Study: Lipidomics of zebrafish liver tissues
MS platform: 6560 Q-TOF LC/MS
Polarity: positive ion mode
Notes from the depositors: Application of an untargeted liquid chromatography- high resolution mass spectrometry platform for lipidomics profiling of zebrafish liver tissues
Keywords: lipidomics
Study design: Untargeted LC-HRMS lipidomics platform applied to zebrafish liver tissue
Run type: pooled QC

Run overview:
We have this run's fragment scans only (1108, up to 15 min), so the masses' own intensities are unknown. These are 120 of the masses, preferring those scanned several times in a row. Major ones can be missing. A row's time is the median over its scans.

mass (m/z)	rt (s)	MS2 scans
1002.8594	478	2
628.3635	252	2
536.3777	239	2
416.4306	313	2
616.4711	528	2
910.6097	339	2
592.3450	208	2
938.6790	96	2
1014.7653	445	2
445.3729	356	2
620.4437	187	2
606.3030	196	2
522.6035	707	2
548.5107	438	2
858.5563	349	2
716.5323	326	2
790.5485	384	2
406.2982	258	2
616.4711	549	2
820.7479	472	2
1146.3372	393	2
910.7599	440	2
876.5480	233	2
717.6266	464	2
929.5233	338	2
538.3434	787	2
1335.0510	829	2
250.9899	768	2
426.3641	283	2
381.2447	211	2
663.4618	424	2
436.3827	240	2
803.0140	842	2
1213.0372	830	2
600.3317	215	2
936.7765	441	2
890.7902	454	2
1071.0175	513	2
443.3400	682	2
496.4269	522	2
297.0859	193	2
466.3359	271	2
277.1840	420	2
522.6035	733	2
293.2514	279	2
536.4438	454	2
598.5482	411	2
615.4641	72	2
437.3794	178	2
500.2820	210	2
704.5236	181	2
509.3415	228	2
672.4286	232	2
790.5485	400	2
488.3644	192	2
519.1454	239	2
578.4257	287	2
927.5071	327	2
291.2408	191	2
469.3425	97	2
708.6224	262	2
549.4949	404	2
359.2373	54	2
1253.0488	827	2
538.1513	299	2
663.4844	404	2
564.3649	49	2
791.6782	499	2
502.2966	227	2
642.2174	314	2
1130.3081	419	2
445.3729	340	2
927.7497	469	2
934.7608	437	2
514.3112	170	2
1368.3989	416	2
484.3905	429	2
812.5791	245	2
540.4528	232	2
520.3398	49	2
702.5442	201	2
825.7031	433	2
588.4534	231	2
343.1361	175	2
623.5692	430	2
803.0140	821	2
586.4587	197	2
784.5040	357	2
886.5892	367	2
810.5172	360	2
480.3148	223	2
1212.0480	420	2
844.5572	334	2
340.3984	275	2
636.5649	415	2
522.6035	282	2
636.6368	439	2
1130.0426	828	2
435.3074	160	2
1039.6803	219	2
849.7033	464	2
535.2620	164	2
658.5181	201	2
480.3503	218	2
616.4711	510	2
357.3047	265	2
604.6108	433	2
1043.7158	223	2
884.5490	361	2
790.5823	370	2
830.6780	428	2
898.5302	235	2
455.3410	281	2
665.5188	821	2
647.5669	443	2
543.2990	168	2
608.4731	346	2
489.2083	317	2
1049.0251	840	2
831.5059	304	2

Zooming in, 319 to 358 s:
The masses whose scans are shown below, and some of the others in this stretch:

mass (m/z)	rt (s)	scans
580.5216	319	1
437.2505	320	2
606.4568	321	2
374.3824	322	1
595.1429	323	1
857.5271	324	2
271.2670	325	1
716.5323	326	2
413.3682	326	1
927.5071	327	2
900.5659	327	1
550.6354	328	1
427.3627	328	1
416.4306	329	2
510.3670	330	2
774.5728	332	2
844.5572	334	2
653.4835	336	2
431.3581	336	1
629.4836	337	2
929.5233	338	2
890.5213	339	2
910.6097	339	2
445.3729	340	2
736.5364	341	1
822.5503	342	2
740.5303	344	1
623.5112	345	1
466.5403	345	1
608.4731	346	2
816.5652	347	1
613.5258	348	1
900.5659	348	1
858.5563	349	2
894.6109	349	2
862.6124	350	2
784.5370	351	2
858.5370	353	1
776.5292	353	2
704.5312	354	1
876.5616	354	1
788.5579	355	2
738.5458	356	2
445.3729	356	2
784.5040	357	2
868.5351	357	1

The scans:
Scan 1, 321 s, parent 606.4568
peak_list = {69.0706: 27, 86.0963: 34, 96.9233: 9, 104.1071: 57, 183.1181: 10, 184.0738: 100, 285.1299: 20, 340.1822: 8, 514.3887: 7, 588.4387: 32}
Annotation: Fragments are those of a lysophosphatidylcholine. Mass fits LPC 24:1, C32H64NO7P, as [M+H]+.
Peaks:
  m/z 69.0706 C5H9+
  m/z 86.0963 C5H12N+
  m/z 104.1071 C5H14NO+
  m/z 184.0738 C5H15NO4P+
  m/z 514.3887 C25H57NO7P+ (loss of C7H8)
  m/z 588.4387 C32H63NO6P+ (loss of H2O)

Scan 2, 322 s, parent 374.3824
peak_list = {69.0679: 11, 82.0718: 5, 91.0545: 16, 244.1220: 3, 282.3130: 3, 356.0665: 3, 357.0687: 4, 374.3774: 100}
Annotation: Tentative composition C26H48N+.

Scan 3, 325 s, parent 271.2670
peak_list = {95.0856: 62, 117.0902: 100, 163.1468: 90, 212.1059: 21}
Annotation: Tentative composition C17H35O2+. A better scan would help confirm this.
Peaks:
  m/z 95.0856 C7H11+
  m/z 117.0902 C6H13O2+
Structure candidates for C17H34O2 [M+H]+, most likely first:
  Methyl hexadecanoate, CCCCCCCCCCCCCCCC(=O)OC (0.19)
  Ethyl pentadecanoate, CCCCCCCCCCCCCCC(=O)OCC (0.10)
  12-Methyltetradecyl acetate, CCC(C)CCCCCCCCCCCOC(C)=O (0.05)
  something else (0.66)

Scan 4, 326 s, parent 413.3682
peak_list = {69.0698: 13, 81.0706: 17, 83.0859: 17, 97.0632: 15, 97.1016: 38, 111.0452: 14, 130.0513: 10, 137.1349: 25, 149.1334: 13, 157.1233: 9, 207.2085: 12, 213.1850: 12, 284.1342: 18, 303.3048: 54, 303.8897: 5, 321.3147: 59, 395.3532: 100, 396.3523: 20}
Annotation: A weak lead: MG 22:1, C25H48O4, [M+H]+. A better scan would help confirm this.
Peaks:
  m/z 69.0698 C5H9+
  m/z 81.0706 C6H9+
  m/z 83.0859 C6H11+
  m/z 97.1016 C7H13+
  m/z 149.1334 C11H17+
  m/z 213.1850 C13H25O2+
  m/z 303.3048 C22H39+
  m/z 321.3147 C22H41O+ (loss of C3H8O3)
  m/z 395.3532 C25H47O3+ (loss of H2O)

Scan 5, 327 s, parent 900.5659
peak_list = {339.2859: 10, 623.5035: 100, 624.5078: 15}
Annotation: PI 38:6, C47H79O13P, [M+NH4]+; phosphatidylinositol by its class-specific fragments. Only the total of carbons and double bonds is known.

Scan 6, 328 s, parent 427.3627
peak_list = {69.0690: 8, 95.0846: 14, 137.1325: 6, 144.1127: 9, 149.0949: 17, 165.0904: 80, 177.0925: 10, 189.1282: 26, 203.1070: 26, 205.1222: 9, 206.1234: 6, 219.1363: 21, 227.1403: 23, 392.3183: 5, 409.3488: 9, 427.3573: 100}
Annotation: Tentative composition C29H47O2+. A better scan would help confirm this.
Peaks:
  m/z 69.0690 C5H9+
  m/z 95.0846 C7H11+
  m/z 137.1325 C10H17+
  m/z 149.0949 C10H13O+
  m/z 165.0904 C10H13O2+
  m/z 189.1282 C13H17O+
  m/z 203.1070 C13H15O2+
  m/z 205.1222 C13H17O2+
  m/z 219.1363 C14H19O2+
  m/z 409.3488 C29H45O+ (loss of H2O)
  m/z 427.3573 C29H47O2+ (precursor)

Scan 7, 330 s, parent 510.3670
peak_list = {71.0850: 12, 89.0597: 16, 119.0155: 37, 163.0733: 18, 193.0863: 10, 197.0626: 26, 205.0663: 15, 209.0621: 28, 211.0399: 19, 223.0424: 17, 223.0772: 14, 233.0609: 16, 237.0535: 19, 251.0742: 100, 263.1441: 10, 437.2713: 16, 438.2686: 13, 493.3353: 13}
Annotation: Tentative composition C25H52NO9+.

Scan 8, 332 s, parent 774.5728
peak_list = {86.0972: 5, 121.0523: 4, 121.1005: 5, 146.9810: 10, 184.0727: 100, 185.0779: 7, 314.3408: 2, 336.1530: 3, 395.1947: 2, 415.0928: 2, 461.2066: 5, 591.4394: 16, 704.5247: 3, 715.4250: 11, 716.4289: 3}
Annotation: Likely formula C42H80NO9P ([M+H]+, ion C42H81NO9P+). Class: Glycerophospholipids.
Peaks:
  m/z 86.0972 C5H12N+
  m/z 121.1005 C9H13+
  m/z 184.0727 C5H15NO4P+
  m/z 591.4394 C32H64O7P+

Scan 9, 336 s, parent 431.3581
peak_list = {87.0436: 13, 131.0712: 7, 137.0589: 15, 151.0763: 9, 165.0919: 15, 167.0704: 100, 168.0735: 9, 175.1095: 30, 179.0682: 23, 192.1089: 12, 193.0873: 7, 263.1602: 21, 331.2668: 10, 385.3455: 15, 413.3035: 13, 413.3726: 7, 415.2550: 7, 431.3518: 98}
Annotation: Small ions: 165.0919 C10H13O2+, 87.0436 C4H7O2+.

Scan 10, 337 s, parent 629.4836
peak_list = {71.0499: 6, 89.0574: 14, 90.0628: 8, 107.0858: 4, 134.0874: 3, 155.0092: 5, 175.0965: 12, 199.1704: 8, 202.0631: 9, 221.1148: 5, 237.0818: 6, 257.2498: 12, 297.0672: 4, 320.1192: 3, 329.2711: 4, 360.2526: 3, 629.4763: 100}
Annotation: Small ions: 107.0858 C8H11+, 71.0499 C4H7O+.

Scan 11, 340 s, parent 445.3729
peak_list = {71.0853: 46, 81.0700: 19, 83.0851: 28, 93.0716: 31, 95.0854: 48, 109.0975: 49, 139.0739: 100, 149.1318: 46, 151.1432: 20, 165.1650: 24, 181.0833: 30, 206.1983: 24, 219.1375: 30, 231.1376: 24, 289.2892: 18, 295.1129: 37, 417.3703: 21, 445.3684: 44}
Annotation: Tentative composition C29H49O3+.

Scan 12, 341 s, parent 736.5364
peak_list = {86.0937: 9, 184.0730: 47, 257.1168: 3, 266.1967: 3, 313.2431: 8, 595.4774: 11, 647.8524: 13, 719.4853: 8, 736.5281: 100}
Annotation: Level 3: PC O-34:6 | C42H74NO7P | [M+H]+.
Peaks:
  m/z 184.0730 C5H15NO4P+
  m/z 257.1168 C16H17O3+
  m/z 736.5281 C42H75NO7P+ (precursor)

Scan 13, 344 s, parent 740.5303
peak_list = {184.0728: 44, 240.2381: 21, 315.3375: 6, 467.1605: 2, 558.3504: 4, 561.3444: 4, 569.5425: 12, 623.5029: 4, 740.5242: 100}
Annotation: Tentative composition C41H75NO8P+.
Peaks:
  m/z 184.0728 C5H15NO4P+
  m/z 740.5242 C41H75NO8P+ (precursor)

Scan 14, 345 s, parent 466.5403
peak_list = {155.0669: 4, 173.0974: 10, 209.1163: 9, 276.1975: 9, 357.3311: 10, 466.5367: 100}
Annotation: Tentative composition C32H68N+. A better scan would help confirm this.

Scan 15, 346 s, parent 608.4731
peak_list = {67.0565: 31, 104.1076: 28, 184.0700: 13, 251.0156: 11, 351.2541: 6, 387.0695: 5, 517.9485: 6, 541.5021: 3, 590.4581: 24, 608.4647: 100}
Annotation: Composition C32H67NO7P+; not identified further. A better scan would help confirm this.

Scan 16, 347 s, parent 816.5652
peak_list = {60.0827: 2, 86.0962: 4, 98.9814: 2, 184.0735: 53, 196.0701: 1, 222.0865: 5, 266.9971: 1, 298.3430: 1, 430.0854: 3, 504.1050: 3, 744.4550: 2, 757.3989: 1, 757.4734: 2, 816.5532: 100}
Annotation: Tentative composition C47H79NO8P+. A better scan would help confirm this.
Peaks:
  m/z 86.0962 C5H12N+
  m/z 184.0735 C5H15NO4P+
  m/z 816.5532 C47H79NO8P+ (precursor)

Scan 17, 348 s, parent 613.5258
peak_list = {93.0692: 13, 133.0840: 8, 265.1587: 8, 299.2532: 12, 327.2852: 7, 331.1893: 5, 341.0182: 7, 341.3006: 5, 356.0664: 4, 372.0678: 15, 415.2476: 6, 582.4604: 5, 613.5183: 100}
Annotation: Tentative composition C40H69O4+. A better scan would help confirm this.

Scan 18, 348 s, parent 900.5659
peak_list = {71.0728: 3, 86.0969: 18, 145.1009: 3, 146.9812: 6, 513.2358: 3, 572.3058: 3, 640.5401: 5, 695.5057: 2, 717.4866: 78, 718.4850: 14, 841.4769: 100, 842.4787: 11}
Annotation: Probably PC 44:12, C52H80NO8P, as [M+Na]+.
Peaks:
  m/z 86.0969 C5H12N+
  m/z 146.9812 C2H5NaO4P+
  m/z 841.4769 C49H71NaO8P+ (loss of C3H9N)

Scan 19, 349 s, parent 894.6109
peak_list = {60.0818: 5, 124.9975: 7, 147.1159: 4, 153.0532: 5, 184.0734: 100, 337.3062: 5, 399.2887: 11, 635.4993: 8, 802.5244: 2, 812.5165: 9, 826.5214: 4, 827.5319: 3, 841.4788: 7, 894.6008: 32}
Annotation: Level 4: C53H85NO8P+.
Peaks:
  m/z 147.1159 C11H15+
  m/z 184.0734 C5H15NO4P+
  m/z 812.5165 C47H75NO8P+ (loss of C6H10)
  m/z 894.6008 C53H85NO8P+ (precursor)

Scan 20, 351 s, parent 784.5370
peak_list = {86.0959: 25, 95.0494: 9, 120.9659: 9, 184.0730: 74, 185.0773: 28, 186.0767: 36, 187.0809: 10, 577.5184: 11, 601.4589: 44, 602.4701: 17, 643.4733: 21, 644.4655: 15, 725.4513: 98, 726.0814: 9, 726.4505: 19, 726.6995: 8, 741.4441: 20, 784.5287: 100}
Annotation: Tentative composition C44H76NNaO7P+.
Peaks:
  m/z 86.0959 C5H12N+
  m/z 95.0494 C6H7O+
  m/z 186.0767 C8H12NO4+
  m/z 725.4513 C41H67NaO7P+ (loss of C3H9N)
  m/z 726.4505 C40H66NNaO7P+ (loss of C4H10)
  m/z 784.5287 C44H76NNaO7P+ (precursor)

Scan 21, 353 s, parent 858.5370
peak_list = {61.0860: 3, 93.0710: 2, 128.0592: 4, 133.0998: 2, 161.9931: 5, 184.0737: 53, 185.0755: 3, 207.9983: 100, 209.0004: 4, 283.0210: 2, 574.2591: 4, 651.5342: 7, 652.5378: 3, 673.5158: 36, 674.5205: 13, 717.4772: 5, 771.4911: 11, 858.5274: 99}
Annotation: Likely formula C46H78NO10P ([M+Na]+, ion C46H78NNaO10P+).
Peaks:
  m/z 161.9931 C2H6NNaO4P+
  m/z 207.9983 C3H8NNaO6P+
  m/z 858.5274 C46H78NNaO10P+ (precursor)

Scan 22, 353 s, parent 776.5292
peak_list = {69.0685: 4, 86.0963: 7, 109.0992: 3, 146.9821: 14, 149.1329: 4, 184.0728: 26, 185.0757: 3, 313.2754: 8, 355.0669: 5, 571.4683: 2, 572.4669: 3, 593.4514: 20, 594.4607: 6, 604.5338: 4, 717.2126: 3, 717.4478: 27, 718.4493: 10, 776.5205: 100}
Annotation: Composition C42H76NNaO8P+; not identified further. Class: Glycerophospholipids.
Peaks:
  m/z 86.0963 C5H12N+
  m/z 146.9821 C2H5NaO4P+
  m/z 149.1329 C11H17+
  m/z 717.4478 C39H67NaO8P+ (loss of C3H9N)
  m/z 776.5205 C42H76NNaO8P+ (precursor)

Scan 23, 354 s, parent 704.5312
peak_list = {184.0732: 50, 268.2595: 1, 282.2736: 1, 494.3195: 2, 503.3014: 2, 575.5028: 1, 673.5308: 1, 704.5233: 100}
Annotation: Level 3: PC 30:1 | C38H74NO8P | [M+H]+.
Peaks:
  m/z 184.0732 C5H15NO4P+
  m/z 704.5233 C38H75NO8P+ (precursor)

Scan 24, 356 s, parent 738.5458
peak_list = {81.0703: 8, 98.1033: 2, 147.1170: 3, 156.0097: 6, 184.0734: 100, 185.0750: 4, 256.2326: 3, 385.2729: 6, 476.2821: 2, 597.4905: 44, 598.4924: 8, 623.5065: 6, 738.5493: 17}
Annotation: Level 3: PC O-34:5 | C42H76NO7P | [M+H]+.
Peaks:
  m/z 81.0703 C6H9+
  m/z 184.0734 C5H15NO4P+
  m/z 597.4905 C39H65O4+
  m/z 623.5065 C41H67O4+
  m/z 738.5493 C42H77NO7P+ (precursor)

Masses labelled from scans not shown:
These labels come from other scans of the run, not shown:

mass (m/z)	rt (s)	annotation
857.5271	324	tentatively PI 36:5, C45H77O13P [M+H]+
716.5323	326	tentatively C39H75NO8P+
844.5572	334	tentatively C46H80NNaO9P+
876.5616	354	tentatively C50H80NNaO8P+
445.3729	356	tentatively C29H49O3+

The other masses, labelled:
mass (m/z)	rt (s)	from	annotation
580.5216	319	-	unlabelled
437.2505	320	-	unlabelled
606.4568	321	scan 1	LPC 24:1, C32H64NO7P [M+H]+
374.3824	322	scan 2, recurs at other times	tentatively C26H48N+ (perhaps background, or a peak's tail)
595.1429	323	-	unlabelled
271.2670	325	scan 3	tentatively C17H35O2+
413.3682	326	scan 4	tentatively MG 22:1, C25H48O4 [M+H]+
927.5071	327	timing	probably [M+2Na-H]+ of the molecule that gives 900.5659 (PI 38:6)
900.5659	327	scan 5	PI 38:6, C47H79O13P [M+NH4]+
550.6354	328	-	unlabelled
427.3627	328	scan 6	tentatively C29H47O2+
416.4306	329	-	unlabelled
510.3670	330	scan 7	tentatively C25H52NO9+
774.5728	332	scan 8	probably C42H80NO9P [M+H]+
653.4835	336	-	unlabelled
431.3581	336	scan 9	unlabelled
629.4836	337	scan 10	unlabelled
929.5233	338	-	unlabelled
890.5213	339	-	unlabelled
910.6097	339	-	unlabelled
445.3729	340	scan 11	tentatively C29H49O3+
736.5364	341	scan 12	PC O-34:6, C42H74NO7P [M+H]+
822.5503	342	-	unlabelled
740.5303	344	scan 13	tentatively C41H75NO8P+
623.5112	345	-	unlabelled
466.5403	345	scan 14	tentatively C32H68N+
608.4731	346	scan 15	probably C32H67NO7P+
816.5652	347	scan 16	tentatively C47H79NO8P+
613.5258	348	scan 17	tentatively C40H69O4+
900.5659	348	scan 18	likely PC 44:12, C52H80NO8P [M+Na]+
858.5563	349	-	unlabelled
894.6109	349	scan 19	C53H85NO8P+
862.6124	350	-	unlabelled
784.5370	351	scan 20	tentatively C44H76NNaO7P+
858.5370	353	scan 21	probably C46H78NO10P [M+Na]+
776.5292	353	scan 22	C42H76NNaO8P+
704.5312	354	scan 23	PC 30:1, C38H74NO8P [M+H]+
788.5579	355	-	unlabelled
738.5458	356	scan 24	PC O-34:5, C42H76NO7P [M+H]+
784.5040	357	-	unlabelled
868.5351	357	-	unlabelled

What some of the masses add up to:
- At 327 s, 2 masses probably come from one molecule, PI 38:6 (C47H79O13P): 900.5659 [M+NH4]+ and 927.5071 [M+2Na-H]+.